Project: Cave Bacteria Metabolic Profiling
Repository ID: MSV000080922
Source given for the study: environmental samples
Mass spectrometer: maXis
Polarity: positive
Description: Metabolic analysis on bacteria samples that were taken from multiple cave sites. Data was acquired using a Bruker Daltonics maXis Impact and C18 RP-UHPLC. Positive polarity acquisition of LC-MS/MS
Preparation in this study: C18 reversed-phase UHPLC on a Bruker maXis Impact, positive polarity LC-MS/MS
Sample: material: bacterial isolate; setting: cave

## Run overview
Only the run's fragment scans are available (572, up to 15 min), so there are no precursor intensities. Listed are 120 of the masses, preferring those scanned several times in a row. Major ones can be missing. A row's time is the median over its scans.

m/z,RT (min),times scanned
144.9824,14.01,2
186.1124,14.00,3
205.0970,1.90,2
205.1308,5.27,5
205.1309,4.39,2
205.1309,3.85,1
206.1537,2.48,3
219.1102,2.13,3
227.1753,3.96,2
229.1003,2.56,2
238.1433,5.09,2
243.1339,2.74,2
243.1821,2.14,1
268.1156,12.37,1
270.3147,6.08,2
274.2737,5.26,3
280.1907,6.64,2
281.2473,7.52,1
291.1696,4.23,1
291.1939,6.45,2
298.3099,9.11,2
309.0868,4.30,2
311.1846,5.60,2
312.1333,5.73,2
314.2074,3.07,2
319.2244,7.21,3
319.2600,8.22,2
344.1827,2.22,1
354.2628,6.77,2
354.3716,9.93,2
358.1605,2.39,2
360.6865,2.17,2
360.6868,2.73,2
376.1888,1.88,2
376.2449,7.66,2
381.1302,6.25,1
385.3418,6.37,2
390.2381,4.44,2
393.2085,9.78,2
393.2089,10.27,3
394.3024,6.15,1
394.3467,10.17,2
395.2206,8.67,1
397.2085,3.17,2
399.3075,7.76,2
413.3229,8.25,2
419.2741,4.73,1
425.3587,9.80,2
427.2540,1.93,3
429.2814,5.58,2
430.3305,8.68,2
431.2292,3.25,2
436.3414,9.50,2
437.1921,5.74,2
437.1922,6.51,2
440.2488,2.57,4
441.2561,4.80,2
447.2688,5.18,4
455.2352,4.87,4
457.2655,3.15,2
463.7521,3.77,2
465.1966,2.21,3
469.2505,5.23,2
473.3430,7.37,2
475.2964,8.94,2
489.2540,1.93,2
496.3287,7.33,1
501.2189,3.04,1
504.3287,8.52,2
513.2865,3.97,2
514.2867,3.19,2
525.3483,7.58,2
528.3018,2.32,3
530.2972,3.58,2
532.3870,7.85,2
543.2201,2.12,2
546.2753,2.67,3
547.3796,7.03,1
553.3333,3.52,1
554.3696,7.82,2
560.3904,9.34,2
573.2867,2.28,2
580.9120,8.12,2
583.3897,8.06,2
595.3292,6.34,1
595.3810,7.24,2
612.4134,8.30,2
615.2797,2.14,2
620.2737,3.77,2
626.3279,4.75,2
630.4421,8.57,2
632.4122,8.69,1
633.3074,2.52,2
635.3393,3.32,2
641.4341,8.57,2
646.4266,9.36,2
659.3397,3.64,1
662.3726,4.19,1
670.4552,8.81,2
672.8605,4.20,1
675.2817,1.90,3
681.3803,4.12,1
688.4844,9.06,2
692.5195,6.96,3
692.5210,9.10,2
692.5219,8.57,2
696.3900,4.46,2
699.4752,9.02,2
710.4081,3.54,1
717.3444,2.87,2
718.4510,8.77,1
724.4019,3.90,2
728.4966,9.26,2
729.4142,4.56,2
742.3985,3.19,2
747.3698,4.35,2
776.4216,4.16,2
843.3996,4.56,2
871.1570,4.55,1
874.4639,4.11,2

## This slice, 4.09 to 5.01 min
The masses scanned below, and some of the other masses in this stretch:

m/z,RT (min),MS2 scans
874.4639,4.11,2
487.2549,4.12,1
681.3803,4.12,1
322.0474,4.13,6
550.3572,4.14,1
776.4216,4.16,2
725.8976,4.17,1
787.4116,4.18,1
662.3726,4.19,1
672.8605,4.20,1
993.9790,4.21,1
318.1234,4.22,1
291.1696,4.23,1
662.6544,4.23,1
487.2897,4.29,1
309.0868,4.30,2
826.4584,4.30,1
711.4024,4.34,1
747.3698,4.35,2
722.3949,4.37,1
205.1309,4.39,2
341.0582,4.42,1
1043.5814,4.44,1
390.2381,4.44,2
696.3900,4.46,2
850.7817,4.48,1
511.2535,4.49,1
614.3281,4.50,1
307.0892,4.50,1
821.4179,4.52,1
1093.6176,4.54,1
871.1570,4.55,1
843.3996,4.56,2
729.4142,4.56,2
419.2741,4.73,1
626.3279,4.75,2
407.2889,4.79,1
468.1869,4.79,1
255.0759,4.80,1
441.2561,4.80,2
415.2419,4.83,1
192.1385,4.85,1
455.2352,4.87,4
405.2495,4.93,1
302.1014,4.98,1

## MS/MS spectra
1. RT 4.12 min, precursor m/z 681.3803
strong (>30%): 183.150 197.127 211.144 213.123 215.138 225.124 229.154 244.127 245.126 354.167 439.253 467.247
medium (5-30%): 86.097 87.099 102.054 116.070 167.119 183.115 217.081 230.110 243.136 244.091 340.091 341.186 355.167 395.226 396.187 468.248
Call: Best ion formula, uncertain: C32H53N6O10+. This scan alone may not settle the call.
Annotated peaks: 468.248 = C21H34N5O7+ | 229.154 = C11H21N2O3+ | 225.124 = C11H17N2O3+ | 217.081 = C8H13N2O5+ | 213.123 = C10H17N2O3+ | 211.144 = C11H19N2O2+ | 183.150 = C10H19N2O+ | 183.115 = C14H15+ | 167.119 = C9H15N2O+ | 116.070 = C5H10NO2+ | 86.097 = C5H12N+

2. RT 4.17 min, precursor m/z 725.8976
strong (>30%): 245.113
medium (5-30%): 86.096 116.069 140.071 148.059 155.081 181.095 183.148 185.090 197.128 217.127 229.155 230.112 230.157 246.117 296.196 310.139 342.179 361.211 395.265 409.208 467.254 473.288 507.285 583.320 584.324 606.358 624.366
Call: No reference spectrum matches. Formula: undetermined. By mass alone: 116.069 C5H10NO2+, 86.096 C5H12N+.

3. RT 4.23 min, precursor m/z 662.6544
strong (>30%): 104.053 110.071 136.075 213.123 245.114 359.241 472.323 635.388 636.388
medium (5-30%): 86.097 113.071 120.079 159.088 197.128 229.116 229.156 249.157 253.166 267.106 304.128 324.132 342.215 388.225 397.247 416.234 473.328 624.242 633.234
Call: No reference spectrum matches. Formula: undetermined. By mass alone: 86.097 C5H12N+.

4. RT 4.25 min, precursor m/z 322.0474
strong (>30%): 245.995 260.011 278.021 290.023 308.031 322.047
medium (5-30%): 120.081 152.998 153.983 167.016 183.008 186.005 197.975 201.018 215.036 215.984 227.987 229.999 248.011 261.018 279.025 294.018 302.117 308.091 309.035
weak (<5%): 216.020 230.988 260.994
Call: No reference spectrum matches. Tentative formulas, best first: C13H12N3O5S+ 0.08. Neutral losses: CH4O to 290.023.

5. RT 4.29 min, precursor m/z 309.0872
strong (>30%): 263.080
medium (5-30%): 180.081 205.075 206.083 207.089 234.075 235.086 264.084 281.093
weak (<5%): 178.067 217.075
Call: Likely Flazin, O=C(O)c1cc2c([nH]c3ccccc32)c(-c2ccc(CO)o2)n1 (C17H12N2O4, [M+H]+). Class: Harmala alkaloids.
Chance of each structure for C17H12N2O4 [M+H]+: Flazin, O=C(O)c1cc2c([nH]c3ccccc32)c(-c2ccc(CO)o2)n1 0.80 | none of these 0.20
Annotated peaks: 281.093 = C16H13N2O3+ | 263.080 = C16H11N2O2+ | 235.086 = C15H11N2O+ | 217.075 = C15H9N2+ | 205.075 = C14H9N2+ | 180.081 = C13H10N+ | 178.067 = C13H8N+

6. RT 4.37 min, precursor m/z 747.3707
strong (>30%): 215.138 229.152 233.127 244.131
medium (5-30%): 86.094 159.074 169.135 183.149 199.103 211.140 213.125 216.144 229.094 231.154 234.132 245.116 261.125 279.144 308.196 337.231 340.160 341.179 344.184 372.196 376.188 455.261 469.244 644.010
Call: Likely formula C39H50N6O9 ([M+H]+, ion C39H51N6O9+). Class: Polypeptides. This scan alone may not settle the call.
Annotated peaks: 229.152 = C11H21N2O3+ | 216.144 = C8H18N5O2+ | 211.140 = C6H19N4O4+ | 199.103 = C4H15N4O5+ | 183.149 = C10H19N2O+ | 169.135 = C9H17N2O+

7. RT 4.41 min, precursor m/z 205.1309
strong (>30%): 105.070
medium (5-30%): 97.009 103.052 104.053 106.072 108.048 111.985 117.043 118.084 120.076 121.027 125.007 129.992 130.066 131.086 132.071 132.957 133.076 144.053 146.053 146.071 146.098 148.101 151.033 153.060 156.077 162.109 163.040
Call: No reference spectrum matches. Formula: undetermined.

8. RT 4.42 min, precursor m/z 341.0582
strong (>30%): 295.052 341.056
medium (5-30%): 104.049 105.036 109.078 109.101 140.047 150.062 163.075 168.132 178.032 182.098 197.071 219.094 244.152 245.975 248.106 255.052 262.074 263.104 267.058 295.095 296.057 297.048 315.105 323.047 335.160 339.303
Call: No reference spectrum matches. Tentative formulas, best first: C14H11F2N2O6+ 0.61. The first would be C14H10F2N2O6 as [M+H]+. If C14H11F2N2O6+: peaks explained: 323.047 C14H9F2N2O5+, 295.052 C13H9F2N2O4+, 267.058 C12H9F2N2O3+, 178.032 C6H6F2NO3+, 163.075 C10H11O2+, 105.036 C4H6FO2+. Neutral losses: H2O to 323.047, CH2O2 to 295.052.

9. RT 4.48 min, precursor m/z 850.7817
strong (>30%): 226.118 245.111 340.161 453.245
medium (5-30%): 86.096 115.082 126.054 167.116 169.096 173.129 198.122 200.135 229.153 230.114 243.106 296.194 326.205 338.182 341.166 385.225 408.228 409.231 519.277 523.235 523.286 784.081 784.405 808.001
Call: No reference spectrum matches. Formula: undetermined. By mass alone: 86.096 C5H12N+.

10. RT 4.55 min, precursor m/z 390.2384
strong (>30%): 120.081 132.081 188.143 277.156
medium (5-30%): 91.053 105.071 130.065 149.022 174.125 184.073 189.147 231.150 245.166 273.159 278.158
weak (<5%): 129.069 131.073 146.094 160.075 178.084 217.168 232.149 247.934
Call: Best ion formula, uncertain: C21H32N3O4+.
Annotated peaks: 273.159 = C16H21N2O2+ | 245.166 = C15H21N2O+ | 231.150 = C14H19N2O+ | 217.168 = C14H21N2+ | 188.143 = C13H18N+ | 178.084 = C5H12N3O4+ | 160.075 = C10H10NO+ | 149.022 = C8H5O3+ | 132.081 = C9H10N+ | 130.065 = C9H8N+ | 129.069 = C10H9+ | 120.081 = C8H10N+ | 105.071 = C8H9+ | 91.053 = C7H7+

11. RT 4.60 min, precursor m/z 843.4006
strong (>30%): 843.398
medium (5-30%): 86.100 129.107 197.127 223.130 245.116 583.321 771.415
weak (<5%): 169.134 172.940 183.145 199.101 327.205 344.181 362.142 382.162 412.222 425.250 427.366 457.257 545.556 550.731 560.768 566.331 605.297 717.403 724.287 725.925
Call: Best ion formula, uncertain: C41H56N8NaO10+. Another ion of the same compound would help confirm this.
Annotated peaks: 843.398 = precursor | 724.287 = C38H43N3NaO10+ | 169.134 = C9H17N2O+

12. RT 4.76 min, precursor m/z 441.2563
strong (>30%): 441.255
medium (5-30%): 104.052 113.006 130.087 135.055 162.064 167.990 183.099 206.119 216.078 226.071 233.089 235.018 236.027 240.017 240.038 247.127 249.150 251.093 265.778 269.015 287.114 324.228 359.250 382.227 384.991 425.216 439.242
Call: Likely formula C20H38N2O7 ([M+Na]+, ion C20H38N2NaO7+). Another ion of the same compound would help confirm this.
Annotated peaks: 441.255 = precursor | 382.227 = C20H32NO6+ | 287.114 = C13H19O7+ | 206.119 = C12H16NO2+ | 167.990 = C4H3NNaO5+ | 135.055 = C7H7N2O+ | 130.087 = C6H12NO2+

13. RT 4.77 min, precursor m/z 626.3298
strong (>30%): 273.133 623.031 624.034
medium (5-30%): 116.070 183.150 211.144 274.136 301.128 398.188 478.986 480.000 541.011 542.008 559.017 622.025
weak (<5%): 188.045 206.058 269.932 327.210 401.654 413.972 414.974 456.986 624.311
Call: Likely formula C31H43N7O7 ([M+H]+, ion C31H44N7O7+). Much of the strong signal is not assigned to this ion.

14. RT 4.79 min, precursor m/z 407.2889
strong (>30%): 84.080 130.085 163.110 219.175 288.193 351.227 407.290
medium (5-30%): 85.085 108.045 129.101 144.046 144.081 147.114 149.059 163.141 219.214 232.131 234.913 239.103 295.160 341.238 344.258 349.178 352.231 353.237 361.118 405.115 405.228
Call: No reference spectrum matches. Formula: undetermined. Neutral losses: C4H8 to 351.227. By mass alone: 84.080 C5H10N+.

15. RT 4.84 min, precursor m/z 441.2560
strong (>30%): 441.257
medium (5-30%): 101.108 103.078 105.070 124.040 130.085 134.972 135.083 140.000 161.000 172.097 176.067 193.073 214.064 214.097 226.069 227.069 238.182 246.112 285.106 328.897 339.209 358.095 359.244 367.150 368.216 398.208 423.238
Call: Best ion formula, uncertain: C20H38N2NaO7+. Another ion of the same compound would help confirm this.
Annotated peaks: 441.257 = precursor | 339.209 = C14H31N2O7+ | 285.106 = C10H18N2NaO6+ | 238.182 = C14H24NO2+ | 176.067 = C8H11NNaO2+ | 172.097 = C8H14NO3+ | 130.085 = C6H12NO2+ | 124.040 = C6H6NO2+ | 105.070 = C8H9+ | 101.108 = C5H13N2+

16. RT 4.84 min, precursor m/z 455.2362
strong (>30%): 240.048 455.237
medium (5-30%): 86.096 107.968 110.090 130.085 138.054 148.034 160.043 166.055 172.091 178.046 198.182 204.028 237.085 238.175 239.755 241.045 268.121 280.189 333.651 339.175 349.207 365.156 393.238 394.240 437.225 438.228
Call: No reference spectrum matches. Formula: undetermined. Neutral losses: H2O to 437.225. By mass alone: 86.096 C5H12N+.

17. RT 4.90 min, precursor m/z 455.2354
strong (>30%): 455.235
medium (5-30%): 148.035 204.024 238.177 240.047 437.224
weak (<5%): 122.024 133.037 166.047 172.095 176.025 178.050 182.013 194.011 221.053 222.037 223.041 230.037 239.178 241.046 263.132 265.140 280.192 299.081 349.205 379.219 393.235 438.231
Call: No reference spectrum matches. Formula: undetermined. Neutral losses: H2O to 437.224.

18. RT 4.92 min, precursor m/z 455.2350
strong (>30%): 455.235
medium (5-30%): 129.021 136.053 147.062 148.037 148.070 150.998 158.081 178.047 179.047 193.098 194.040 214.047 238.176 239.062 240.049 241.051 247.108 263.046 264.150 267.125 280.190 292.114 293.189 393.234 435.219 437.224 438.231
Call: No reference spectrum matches. Formula: undetermined. Neutral losses: H2O to 437.224.

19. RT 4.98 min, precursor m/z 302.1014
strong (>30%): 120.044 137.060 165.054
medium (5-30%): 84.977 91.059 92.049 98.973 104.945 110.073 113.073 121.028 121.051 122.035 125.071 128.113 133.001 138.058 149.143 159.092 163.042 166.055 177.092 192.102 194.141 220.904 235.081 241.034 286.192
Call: Likely formula C16H15NO5 ([M+H]+, ion C16H16NO5+).
Chance of each structure for C16H15NO5 [M+H]+: 2-[2-(3,5-dihydroxyphenyl)propanoylamino]benzoic acid, CC(C(=O)Nc1ccccc1C(=O)O)c1cc(O)cc(O)c1 0.14 | 2-[2-(3,4-dihydroxyphenyl)propanoylamino]benzoic acid, CC(C(=O)Nc1ccccc1C(=O)O)c1ccc(O)c(O)c1 0.04 | none of these 0.82
Annotated peaks: 177.092 = C11H13O2+ | 165.054 = C9H9O3+ | 137.060 = C8H9O2+ | 121.051 = C4H9O4+ | 121.028 = C7H5O2+ | 120.044 = C7H6NO+ | 92.049 = C6H6N+

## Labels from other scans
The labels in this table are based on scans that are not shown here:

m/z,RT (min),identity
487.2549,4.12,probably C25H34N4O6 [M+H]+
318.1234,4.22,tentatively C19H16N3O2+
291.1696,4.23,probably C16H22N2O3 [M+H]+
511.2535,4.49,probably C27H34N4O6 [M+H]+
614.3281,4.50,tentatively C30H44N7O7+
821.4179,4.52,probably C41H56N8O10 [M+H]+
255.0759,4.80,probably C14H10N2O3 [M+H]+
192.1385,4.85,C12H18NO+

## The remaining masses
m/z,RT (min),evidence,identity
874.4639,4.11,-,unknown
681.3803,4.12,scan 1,tentatively C32H53N6O10+
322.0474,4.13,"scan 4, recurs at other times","unknown (perhaps background, or a peak's tail)"
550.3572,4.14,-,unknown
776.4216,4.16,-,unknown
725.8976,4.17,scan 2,unknown
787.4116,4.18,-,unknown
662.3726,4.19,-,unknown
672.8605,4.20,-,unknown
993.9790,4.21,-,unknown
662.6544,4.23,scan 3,unknown
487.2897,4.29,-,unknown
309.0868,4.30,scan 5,"likely Flazin, C17H12N2O4 [M+H]+"
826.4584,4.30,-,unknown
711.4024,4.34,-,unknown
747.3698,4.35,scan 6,probably C39H50N6O9 [M+H]+
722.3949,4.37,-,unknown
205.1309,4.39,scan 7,unknown
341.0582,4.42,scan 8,unknown
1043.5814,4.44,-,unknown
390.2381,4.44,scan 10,tentatively C21H32N3O4+
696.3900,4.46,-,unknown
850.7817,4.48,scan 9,unknown
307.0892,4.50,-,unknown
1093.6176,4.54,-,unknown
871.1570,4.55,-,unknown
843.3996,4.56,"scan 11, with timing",probably [M+Na]+ of the molecule that gives 821.4179 (C41H56N8O10)
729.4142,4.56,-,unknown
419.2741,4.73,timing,probably [M+H]+ of the molecule that gives 441.2561 (C20H38N2O7)
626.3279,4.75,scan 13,probably C31H43N7O7 [M+H]+ (the spectrum may be mixed)
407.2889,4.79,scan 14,unknown
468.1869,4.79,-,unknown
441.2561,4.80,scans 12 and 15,probably C20H38N2O7 [M+Na]+
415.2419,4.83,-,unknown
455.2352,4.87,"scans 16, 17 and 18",unknown
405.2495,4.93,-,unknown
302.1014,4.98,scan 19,probably C16H15NO5 [M+H]+

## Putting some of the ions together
- At 4.52 min, 2 masses probably come from one molecule, C41H56N8O10: 821.4179 [M+H]+ and 843.3996 [M+Na]+.
- At 4.80 min, 2 masses probably come from one molecule, C20H38N2O7: 441.2561 [M+Na]+ and 419.2741 [M+H]+.